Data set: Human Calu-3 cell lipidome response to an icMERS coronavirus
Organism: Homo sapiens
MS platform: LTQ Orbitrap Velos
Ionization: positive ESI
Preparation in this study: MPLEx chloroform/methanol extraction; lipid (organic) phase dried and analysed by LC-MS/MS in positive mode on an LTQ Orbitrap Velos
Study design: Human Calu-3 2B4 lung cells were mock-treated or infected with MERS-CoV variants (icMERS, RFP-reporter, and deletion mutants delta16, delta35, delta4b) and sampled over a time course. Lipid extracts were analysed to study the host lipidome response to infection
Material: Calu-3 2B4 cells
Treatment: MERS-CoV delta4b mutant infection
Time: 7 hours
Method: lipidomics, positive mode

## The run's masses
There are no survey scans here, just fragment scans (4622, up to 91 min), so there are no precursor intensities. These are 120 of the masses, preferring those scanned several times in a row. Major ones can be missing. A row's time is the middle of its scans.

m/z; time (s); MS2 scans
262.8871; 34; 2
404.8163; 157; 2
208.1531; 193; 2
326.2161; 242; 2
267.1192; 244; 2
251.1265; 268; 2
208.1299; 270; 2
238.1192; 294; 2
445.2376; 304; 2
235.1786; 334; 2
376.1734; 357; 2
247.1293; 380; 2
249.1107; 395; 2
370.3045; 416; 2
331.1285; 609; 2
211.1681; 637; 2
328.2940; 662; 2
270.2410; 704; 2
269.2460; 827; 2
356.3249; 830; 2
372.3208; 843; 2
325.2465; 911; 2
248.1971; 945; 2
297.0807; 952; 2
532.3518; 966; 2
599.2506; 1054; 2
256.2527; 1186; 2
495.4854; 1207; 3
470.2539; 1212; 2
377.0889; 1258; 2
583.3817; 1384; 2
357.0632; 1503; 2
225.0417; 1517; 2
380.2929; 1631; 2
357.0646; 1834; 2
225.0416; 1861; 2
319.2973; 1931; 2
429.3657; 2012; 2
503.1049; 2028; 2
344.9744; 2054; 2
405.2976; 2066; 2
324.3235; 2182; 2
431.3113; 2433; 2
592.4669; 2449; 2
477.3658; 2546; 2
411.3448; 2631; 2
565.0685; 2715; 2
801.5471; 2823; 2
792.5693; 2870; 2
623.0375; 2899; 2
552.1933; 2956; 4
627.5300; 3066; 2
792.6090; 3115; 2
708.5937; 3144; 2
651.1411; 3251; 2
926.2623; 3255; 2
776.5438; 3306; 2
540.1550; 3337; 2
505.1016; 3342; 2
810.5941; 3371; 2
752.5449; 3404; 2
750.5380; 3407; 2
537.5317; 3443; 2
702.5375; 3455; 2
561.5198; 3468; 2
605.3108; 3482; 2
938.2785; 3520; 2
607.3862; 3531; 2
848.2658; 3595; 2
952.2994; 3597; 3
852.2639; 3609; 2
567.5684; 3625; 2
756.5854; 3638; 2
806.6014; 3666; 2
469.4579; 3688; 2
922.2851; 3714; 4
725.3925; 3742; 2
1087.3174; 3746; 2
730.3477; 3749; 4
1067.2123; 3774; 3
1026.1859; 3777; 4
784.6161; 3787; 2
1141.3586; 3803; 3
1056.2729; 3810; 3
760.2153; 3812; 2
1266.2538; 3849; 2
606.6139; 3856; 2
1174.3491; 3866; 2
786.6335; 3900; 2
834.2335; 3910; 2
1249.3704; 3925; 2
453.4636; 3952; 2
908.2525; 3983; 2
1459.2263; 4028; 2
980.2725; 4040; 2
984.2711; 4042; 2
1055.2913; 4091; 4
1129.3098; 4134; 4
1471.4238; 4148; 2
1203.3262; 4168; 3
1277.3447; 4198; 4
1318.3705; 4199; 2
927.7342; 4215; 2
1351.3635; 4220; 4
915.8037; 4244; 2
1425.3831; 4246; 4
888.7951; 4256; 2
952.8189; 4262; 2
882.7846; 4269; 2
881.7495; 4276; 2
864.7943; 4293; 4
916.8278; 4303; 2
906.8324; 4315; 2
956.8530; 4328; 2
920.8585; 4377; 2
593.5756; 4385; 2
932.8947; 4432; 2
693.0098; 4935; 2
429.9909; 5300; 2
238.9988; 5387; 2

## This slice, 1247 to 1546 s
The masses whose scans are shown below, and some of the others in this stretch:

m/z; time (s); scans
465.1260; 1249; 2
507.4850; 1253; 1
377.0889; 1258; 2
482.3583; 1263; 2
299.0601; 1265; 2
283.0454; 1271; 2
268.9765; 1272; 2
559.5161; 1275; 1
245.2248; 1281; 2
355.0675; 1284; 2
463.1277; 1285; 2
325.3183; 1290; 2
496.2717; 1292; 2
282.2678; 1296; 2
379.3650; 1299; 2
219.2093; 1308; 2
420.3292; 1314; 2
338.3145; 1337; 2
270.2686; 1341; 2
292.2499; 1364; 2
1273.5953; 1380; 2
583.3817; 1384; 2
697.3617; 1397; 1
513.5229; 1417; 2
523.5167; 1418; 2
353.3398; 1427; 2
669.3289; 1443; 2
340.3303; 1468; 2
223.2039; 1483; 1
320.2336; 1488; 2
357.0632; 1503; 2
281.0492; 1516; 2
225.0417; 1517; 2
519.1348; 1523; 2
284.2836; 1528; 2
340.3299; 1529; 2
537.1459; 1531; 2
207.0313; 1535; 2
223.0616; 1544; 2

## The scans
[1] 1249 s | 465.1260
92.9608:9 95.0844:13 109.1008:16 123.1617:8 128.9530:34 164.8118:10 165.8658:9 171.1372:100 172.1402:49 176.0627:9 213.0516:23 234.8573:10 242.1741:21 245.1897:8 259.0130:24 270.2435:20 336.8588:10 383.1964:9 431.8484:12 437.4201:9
By mass alone: 171.1372 C10H19O2+, 109.1008 C8H13+. Formula: undetermined. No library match.

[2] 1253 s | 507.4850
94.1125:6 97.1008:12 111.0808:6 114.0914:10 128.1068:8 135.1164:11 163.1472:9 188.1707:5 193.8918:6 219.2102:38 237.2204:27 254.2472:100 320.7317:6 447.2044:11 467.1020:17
Composition C32H63N2O2+; not identified further. Confidence 0.96.
Annotated peaks:
  97.1008: C7H13+
  111.0808: C7H11O+
  114.0914: C6H12NO+
  128.1068: C7H14NO+
  135.1164: C10H15+
  163.1472: C12H19+
  219.2102: C16H27+
  237.2204: C16H29O+
  254.2472: C16H32NO+

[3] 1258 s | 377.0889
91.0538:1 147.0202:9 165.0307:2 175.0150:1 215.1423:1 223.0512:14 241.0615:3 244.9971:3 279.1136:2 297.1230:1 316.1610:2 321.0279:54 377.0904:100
Likely metal adduct ion. Confidence 0.66.

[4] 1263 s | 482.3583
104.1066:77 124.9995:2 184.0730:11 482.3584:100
Probably LPC O-16:0, C24H52NO6P, as [M+H]+. Confidence 0.84.
Annotated peaks:
  104.1066: C5H14NO+
  184.0730: C5H15NO4P+
  482.3584: C24H53NO6P+ (precursor)

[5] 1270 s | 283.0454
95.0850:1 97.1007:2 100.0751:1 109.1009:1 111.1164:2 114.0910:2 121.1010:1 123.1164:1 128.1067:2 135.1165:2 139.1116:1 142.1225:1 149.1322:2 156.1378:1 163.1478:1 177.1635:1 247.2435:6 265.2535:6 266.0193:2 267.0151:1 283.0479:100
Precursor loses NH3 to 266.0193. By mass alone: 95.0850 C7H11+. Formula: undetermined. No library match.

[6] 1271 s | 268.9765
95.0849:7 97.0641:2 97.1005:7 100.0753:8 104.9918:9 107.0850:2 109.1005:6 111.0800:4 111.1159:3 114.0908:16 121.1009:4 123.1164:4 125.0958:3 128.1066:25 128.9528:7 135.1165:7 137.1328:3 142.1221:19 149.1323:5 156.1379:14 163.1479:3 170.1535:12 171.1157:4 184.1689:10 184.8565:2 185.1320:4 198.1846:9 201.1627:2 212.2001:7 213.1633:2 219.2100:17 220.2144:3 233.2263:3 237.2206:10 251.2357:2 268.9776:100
Formula: undetermined. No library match.

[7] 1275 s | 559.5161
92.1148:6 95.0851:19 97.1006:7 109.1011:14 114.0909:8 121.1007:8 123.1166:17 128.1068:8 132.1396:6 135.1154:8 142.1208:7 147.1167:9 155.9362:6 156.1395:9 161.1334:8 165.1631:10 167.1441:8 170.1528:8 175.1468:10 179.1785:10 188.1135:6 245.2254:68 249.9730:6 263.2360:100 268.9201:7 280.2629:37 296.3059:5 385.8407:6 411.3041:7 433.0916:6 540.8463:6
Composition C36H67N2O2+; not identified further. Confidence 0.90.
Annotated peaks:
  95.0851: C7H11+
  97.1006: C7H13+
  109.1011: C8H13+
  114.0909: C6H12NO+
  121.1007: C9H13+
  123.1166: C9H15+
  128.1068: C7H14NO+
  147.1167: C11H15+
  165.1631: C12H21+
  170.1528: C10H20NO+
  175.1468: C13H19+
  179.1785: C13H23+
  245.2254: C18H29+
  263.2360: C18H31O+
  280.2629: C18H34NO+

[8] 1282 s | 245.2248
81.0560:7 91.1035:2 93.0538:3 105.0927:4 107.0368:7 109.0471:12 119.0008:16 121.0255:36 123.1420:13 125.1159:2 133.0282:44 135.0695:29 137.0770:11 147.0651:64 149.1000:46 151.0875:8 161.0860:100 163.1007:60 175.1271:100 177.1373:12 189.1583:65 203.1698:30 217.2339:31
Ion formula probably C18H29+. May be an in-source fragment. Some main peaks are unassigned, so the spectrum may be mixed.

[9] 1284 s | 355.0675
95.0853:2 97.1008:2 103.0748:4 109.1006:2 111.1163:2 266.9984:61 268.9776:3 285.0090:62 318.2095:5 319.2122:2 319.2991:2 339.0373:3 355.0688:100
Likely siloxane background ion. Confidence 0.95.

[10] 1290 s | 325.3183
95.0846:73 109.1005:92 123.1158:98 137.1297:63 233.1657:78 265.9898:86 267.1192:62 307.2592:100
Ion formula probably C20H41N2O+. This scan alone may not settle the call.

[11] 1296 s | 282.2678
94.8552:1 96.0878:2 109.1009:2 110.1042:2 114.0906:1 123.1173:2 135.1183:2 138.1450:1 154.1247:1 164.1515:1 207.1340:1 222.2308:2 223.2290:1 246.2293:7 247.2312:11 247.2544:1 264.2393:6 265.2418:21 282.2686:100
Precursor loses NH3 to 265.2418, H2O + NH3 to 247.2312. Formula: undetermined. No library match.

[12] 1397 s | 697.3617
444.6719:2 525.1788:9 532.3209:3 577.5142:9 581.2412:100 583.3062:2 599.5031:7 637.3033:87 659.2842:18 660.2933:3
Ranked ion formulas (unconfirmed): C32H57O16+, score 0.18. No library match.

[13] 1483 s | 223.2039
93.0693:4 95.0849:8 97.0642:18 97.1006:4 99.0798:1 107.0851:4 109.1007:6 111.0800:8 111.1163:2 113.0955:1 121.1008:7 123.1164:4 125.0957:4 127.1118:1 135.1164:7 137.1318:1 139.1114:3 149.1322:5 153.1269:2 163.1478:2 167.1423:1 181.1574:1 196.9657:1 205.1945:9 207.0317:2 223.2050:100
Ion C15H27O+, likely [M+H]+ of C15H26O; structure open. Confidence 0.80.
Annotated peaks:
  93.0693: C7H9+
  95.0849: C7H11+
  97.0642: C6H9O+
  97.1006: C7H13+
  99.0798: C6H11O+
  107.0851: C8H11+
  109.1007: C8H13+
  111.0800: C7H11O+
  111.1163: C8H15+
  121.1008: C9H13+
  123.1164: C9H15+
  125.0957: C8H13O+ (loss of C7H14)
  135.1164: C10H15+ (loss of C5H12O)
  137.1318: C10H17+ (loss of C5H10O)
  139.1114: C9H15O+ (loss of C6H12)
  149.1322: C11H17+ (loss of C4H10O)
  153.1269: C10H17O+ (loss of C5H10)
  163.1478: C12H19+ (loss of C3H8O)
  167.1423: C11H19O+ (loss of C4H8)
  205.1945: C15H25+ (loss of H2O)
  223.2050: C15H27O+ (precursor)

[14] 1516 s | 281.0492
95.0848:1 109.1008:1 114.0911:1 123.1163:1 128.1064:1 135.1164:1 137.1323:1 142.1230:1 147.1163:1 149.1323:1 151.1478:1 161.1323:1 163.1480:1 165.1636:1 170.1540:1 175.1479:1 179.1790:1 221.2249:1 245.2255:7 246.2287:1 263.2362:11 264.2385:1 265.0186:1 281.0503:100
Formula: undetermined. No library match.

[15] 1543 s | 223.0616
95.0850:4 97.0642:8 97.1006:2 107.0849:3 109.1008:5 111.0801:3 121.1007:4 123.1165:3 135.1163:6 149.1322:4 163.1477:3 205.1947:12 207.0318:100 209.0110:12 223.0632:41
Likely siloxane background ion. Confidence 0.95.

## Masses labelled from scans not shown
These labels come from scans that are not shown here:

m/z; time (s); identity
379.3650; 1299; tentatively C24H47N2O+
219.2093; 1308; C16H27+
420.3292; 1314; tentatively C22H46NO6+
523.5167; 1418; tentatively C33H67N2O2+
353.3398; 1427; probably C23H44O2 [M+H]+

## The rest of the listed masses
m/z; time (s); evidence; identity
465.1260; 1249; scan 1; no label
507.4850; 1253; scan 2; C32H63N2O2+
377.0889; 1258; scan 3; probably a metal adduct ion
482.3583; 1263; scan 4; likely LPC O-16:0, C24H52NO6P [M+H]+
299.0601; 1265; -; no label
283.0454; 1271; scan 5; no label
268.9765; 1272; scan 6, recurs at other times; no label (perhaps background, or a peak's tail)
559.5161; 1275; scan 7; C36H67N2O2+
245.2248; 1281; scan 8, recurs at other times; tentatively C18H29+ (the spectrum may be mixed) (perhaps background, or a peak's tail)
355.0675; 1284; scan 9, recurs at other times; probably a siloxane background ion (perhaps background, or a peak's tail)
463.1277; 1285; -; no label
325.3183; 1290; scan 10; tentatively C20H41N2O+
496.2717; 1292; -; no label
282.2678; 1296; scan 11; no label
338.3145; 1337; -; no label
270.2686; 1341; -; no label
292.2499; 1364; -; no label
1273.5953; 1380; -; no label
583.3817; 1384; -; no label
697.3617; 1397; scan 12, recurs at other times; no label (perhaps background, or a peak's tail)
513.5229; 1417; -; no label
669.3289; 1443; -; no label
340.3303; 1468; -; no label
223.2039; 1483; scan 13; probably C15H26O [M+H]+
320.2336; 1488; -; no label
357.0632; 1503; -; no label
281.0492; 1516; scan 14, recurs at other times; no label (perhaps background, or a peak's tail)
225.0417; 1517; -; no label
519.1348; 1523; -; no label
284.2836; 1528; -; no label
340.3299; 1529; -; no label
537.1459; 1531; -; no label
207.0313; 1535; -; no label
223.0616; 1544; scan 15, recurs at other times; probably a siloxane background ion (perhaps background, or a peak's tail)